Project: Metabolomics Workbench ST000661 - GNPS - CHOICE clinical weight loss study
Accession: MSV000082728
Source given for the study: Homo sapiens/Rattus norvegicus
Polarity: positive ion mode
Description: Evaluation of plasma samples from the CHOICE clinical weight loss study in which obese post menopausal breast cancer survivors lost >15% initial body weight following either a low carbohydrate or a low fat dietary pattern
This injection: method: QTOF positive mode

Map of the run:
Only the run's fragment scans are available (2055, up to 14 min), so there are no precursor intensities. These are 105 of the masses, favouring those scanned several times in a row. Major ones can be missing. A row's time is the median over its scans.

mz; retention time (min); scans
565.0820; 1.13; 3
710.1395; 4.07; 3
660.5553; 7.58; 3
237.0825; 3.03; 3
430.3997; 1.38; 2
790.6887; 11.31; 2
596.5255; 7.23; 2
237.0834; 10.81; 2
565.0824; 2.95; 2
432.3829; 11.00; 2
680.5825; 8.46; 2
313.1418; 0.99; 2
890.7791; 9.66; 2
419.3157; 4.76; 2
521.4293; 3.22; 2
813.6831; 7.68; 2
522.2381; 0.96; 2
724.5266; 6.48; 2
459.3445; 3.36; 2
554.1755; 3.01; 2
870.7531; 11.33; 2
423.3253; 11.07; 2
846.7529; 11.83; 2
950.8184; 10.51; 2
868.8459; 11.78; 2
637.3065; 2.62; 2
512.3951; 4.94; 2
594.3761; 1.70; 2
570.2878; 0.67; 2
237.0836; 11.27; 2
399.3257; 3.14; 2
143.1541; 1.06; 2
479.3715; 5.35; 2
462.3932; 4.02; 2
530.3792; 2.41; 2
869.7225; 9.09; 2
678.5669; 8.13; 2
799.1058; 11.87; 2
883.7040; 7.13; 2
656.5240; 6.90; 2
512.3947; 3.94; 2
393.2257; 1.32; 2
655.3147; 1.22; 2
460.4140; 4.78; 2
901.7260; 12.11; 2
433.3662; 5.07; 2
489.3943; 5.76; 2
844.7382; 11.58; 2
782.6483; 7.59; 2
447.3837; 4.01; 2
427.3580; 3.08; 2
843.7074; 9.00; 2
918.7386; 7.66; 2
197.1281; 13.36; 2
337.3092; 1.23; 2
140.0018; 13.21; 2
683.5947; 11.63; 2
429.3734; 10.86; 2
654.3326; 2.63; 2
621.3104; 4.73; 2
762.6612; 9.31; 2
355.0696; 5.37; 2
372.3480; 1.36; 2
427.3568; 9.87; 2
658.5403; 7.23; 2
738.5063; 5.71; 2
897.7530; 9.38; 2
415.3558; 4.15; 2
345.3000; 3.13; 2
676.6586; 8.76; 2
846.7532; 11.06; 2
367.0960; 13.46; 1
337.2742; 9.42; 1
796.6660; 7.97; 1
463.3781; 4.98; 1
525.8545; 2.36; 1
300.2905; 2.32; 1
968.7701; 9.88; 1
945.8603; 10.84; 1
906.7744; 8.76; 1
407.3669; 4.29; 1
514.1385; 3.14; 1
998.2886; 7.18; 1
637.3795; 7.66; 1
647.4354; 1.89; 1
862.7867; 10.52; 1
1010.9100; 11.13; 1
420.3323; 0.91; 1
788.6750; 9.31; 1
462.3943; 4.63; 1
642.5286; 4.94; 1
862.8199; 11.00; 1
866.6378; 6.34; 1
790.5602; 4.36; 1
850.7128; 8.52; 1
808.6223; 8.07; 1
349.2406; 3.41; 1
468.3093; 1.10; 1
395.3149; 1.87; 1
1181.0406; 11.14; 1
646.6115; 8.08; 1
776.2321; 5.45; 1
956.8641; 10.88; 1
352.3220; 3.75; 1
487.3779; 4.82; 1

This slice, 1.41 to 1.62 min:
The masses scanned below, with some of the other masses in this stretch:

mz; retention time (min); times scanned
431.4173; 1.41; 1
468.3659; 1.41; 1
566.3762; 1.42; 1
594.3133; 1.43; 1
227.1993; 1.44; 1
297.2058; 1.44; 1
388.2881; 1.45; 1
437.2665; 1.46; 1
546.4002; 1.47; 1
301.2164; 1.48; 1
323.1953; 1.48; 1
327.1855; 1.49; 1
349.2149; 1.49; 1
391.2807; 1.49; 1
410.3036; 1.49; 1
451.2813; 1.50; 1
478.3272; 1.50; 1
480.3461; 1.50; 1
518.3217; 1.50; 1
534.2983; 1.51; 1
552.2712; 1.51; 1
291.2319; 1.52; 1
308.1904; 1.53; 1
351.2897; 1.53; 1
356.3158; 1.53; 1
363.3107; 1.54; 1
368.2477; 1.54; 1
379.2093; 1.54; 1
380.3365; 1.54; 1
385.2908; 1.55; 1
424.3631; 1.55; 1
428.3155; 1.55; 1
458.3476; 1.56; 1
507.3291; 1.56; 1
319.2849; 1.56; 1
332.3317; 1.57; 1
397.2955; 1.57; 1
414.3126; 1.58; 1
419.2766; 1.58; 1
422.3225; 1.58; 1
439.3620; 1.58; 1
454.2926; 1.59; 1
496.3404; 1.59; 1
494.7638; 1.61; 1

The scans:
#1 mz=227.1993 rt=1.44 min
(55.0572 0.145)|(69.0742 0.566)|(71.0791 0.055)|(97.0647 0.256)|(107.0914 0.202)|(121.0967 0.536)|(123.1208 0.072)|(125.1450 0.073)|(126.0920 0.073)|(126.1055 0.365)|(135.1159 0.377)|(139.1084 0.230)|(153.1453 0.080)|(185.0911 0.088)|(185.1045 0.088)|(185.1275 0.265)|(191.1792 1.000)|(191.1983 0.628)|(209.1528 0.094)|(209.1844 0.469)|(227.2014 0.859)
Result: Ion formula C14H27O2+; adduct and structure open. A better scan would help confirm this.

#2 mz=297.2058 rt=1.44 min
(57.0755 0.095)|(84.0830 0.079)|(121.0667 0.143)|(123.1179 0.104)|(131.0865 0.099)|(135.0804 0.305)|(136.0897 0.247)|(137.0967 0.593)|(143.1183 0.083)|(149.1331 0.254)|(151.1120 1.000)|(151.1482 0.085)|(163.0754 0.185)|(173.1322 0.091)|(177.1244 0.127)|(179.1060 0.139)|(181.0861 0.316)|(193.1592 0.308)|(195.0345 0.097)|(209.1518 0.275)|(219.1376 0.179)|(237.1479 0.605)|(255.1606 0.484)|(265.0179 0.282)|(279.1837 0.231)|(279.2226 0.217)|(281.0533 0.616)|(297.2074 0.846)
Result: Precursor loses C3H6 to 255.1606. By mass alone: 151.1482 C11H19+, 149.1331 C11H17+, 137.0967 C9H13O+, 123.1179 C9H15+.

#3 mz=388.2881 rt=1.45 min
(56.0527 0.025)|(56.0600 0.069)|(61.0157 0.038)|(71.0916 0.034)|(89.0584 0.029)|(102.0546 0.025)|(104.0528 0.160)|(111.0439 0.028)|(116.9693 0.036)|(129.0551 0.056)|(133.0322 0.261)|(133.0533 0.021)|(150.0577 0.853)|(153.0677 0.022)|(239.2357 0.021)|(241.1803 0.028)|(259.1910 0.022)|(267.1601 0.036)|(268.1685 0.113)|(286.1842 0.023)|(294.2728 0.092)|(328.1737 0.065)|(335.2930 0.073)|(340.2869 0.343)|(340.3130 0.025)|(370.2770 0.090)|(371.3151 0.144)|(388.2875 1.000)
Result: [M+H]+ of C21H41NO3S; probably Met-C16:0, CCCCCCCCCCCCCCCC(=O)NC(CCSC)C(=O)O or a near isomer. Estimated probability 0.78. Class: Carboxylic acids and derivatives. A better scan would help confirm this.
Peak assignments:
- 388.2875 C21H42NO3S+ (precursor)
- 370.2770 C21H40NO2S+
- 340.2869 C20H38NO3+
- 150.0577 C5H12NO2S+
- 133.0322 C5H9O2S+
- 129.0551 C6H9O3+
- 104.0528 C4H10NS+

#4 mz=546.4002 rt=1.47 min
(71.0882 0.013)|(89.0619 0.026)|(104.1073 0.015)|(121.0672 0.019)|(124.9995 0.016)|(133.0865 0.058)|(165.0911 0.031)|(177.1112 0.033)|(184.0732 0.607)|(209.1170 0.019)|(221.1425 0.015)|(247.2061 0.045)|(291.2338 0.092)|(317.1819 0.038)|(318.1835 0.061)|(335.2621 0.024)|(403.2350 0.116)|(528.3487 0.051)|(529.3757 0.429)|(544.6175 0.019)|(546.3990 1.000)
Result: Precursor loses NH3 to 529.3757. By mass alone: 133.0865 C6H13O3+.

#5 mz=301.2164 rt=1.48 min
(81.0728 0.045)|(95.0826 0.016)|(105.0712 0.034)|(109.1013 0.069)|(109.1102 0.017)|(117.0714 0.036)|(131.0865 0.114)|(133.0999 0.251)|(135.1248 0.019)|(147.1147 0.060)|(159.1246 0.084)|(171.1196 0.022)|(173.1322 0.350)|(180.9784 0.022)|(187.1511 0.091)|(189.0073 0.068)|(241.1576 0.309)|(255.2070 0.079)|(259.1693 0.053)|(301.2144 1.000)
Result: Precursor loses C3H6 to 259.1693. By mass alone: 173.1322 C13H17+, 131.0865 C10H11+, 109.1013 C8H13+.

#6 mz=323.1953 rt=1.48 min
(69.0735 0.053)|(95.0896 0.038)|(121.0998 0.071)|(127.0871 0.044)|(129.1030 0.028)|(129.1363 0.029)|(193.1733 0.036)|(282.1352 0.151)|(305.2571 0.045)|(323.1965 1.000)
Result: By mass alone: 129.1030 C6H13N2O+, 127.0871 C6H11N2O+.

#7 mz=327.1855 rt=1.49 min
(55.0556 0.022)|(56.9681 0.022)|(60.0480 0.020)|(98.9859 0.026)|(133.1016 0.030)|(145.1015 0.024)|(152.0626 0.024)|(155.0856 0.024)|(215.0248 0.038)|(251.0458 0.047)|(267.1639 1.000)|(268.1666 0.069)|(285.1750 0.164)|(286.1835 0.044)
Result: Likely metal adduct ion. Estimated probability 0.59.

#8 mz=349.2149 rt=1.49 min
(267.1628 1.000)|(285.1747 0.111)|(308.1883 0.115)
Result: Tentative formulas, best first: C16H33N2O4S+, score 0.12.

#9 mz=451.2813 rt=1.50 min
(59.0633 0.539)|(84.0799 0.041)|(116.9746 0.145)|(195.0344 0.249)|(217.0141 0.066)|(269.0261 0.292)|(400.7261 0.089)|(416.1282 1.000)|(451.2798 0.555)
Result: Best ion formula, uncertain: C27H40NaO4+. This ion alone may not settle the call.

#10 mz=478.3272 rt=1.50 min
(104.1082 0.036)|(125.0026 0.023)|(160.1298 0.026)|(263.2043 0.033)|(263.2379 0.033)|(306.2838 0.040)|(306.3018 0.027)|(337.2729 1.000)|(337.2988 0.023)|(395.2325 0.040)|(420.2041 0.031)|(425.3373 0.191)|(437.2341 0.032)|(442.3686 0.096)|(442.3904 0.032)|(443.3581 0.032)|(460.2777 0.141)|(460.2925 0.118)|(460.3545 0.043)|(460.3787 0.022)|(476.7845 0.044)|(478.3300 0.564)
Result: A weak lead: LPC 16:0, C24H50NO7P, [M+H-H2O]+. A better scan would help confirm this. Estimated probability 0.54.
Peak assignments:
- 478.3300 C24H49NO6P+ (precursor)
- 337.2729 C21H37O3+

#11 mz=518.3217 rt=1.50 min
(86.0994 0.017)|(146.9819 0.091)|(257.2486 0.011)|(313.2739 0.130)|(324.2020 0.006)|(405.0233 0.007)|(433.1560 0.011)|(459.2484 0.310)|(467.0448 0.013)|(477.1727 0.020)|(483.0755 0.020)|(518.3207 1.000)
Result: A weak lead: LPC 16:0, C24H50NO7P, [M+Na]+. Estimated probability 0.62.
Peak assignments:
- 518.3207 C24H50NNaO7P+ (precursor)
- 459.2484 C21H41NaO7P+
- 313.2739 C19H37O3+
- 146.9819 C2H5NaO4P+

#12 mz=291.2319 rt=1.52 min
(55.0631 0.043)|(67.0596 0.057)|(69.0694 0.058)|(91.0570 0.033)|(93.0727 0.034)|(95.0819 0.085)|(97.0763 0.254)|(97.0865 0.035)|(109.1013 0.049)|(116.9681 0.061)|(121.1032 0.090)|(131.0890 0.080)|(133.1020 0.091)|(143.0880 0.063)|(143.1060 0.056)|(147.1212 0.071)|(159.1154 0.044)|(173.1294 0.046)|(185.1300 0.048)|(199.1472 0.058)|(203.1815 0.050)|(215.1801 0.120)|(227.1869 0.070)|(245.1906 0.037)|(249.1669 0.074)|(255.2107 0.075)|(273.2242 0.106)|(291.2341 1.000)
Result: Ion formula C19H31O2+; adduct and structure open.

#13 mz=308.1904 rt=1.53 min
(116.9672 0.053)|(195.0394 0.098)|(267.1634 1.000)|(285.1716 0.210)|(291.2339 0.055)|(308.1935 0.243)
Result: Tentative formulas, best first: C14H30NO4S+, score 0.08.

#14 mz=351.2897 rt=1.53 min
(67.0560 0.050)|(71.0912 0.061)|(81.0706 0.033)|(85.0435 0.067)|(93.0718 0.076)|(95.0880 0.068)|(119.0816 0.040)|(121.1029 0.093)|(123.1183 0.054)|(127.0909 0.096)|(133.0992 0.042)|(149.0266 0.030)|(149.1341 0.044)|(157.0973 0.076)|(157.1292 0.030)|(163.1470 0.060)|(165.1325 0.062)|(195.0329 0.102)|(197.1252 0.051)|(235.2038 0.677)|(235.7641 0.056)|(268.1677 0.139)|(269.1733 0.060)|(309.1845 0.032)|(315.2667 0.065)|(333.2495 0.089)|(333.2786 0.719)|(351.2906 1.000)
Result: Ion formula C22H39O3+; adduct and structure open.

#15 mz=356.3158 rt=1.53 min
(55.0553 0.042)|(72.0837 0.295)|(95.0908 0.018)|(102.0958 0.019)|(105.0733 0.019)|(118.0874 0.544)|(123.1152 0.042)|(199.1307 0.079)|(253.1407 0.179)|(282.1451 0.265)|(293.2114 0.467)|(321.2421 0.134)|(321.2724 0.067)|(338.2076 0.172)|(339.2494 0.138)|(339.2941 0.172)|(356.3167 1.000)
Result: Likely formula C21H41NO3 ([M+H]+, ion C21H42NO3+).

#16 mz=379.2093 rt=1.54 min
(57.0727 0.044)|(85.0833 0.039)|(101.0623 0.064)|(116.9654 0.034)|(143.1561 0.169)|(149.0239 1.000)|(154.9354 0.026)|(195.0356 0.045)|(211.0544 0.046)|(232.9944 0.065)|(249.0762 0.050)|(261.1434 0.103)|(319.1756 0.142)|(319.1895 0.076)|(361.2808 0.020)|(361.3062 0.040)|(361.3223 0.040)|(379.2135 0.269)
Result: Likely formula C21H30O6 ([M+H]+, ion C21H31O6+). A better scan would help confirm this. Estimated probability 0.84.
Peak assignments:
- 379.2135 C21H31O6+ (precursor)
- 319.1895 C19H27O4+
- 249.0762 C13H13O5+
- 149.0239 C8H5O3+

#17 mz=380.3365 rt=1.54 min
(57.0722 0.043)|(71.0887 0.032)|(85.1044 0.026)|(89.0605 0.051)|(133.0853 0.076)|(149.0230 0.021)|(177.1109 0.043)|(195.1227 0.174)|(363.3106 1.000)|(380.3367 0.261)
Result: [M+NH4]+ of C20H42O5; probably 3,6,9,12-Tetraoxatetracosan-1-ol, CCCCCCCCCCCCOCCOCCOCCOCCO or a near isomer. Estimated probability 0.75.
Peak assignments:
- 380.3367 C20H46NO5+ (precursor)
- 363.3106 C20H43O5+
- 195.1227 C8H19O5+

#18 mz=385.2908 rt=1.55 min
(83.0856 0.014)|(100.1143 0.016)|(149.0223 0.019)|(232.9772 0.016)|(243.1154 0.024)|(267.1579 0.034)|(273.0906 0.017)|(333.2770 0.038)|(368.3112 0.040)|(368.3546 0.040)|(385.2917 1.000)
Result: Comes out with scan 17, and the two masses fit one molecule, C20H42O5, as [M+NH4]+ there and [M+Na]+ here. That would make the ion C20H42NaO5+.

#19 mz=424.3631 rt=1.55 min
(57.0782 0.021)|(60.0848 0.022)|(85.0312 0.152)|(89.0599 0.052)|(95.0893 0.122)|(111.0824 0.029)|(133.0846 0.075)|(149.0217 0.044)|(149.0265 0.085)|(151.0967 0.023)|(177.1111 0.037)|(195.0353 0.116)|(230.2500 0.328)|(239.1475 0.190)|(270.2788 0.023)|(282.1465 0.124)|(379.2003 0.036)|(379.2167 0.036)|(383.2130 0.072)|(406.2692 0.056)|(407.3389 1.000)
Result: [M+NH4]+ of C22H46O6; a weak lead is Laureth-5, CCCCCCCCCCCCOCCOCCOCCOCCOCCO or something close to it.

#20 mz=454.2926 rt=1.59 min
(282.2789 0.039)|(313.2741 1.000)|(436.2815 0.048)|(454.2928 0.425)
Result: [M+H]+ of LPE 16:0, C21H44NO7P (rule-based lipid annotation). Branching and the place of the chain on the backbone are not determined.
Peak assignments:
- 454.2928 C21H45NO7P+ (precursor)
- 436.2815 C21H43NO6P+
- 313.2741 C19H37O3+

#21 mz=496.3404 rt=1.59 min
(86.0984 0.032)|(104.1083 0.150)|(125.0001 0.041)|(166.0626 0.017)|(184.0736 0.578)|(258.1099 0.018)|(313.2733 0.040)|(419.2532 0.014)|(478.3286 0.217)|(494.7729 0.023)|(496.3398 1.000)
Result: Level 3: LPC 16:0 | C24H50NO7P | [M+H]+.
Peak assignments:
- 496.3398 C24H51NO7P+ (precursor)
- 478.3286 C24H49NO6P+
- 313.2733 C19H37O3+
- 184.0736 C5H15NO4P+
- 125.0001 C2H6O4P+

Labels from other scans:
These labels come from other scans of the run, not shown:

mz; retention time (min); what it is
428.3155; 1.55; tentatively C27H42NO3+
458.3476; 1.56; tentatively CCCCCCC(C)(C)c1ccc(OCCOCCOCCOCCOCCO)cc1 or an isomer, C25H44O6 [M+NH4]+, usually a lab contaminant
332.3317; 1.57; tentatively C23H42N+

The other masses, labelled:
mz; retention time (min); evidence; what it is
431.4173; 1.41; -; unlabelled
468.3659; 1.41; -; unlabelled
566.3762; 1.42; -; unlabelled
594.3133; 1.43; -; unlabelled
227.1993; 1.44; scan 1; probably C14H27O2+
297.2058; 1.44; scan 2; unlabelled
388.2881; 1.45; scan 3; likely Met-C16:0 or an isomer, C21H41NO3S [M+H]+
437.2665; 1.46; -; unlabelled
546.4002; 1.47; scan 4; unlabelled
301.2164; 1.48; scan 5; unlabelled
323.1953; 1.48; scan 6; unlabelled
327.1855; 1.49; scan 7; probably a metal adduct ion
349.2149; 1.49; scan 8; unlabelled
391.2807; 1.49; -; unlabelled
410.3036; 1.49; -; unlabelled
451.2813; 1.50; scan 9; tentatively C27H40NaO4+
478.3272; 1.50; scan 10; tentatively LPC 16:0, C24H50NO7P [M+H-H2O]+
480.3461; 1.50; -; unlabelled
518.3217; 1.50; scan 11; tentatively LPC 16:0, C24H50NO7P [M+Na]+
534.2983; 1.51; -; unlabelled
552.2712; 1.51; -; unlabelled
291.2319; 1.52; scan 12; probably C19H31O2+
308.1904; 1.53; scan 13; unlabelled
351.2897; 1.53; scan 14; probably C22H39O3+
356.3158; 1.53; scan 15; probably C21H41NO3 [M+H]+
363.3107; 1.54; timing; probably [M+H]+ of the molecule that gives 380.3365 (likely 3,6,9,12-Tetraoxatetracosan-1-ol or an isomer), usually a lab contaminant
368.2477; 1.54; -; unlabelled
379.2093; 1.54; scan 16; probably C21H30O6 [M+H]+
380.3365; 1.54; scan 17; likely 3,6,9,12-Tetraoxatetracosan-1-ol or an isomer, C20H42O5 [M+NH4]+, usually a lab contaminant
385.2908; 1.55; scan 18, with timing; probably [M+Na]+ of the molecule that gives 380.3365 (likely 3,6,9,12-Tetraoxatetracosan-1-ol or an isomer), usually a lab contaminant
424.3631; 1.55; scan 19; tentatively Laureth-5 or an isomer, C22H46O6 [M+NH4]+, usually a lab contaminant
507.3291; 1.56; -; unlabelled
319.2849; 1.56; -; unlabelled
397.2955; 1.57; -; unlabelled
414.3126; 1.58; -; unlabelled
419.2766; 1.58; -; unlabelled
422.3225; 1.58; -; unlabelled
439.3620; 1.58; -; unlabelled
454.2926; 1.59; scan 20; LPE 16:0, C21H44NO7P [M+H]+
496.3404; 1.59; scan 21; LPC 16:0, C24H50NO7P [M+H]+
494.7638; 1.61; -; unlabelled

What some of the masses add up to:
- At 1.54 min, 3 masses probably come from one molecule, likely 3,6,9,12-Tetraoxatetracosan-1-ol or an isomer (C20H42O5), usually a lab contaminant: 380.3365 [M+NH4]+, 363.3107 [M+H]+ and 385.2908 [M+Na]+.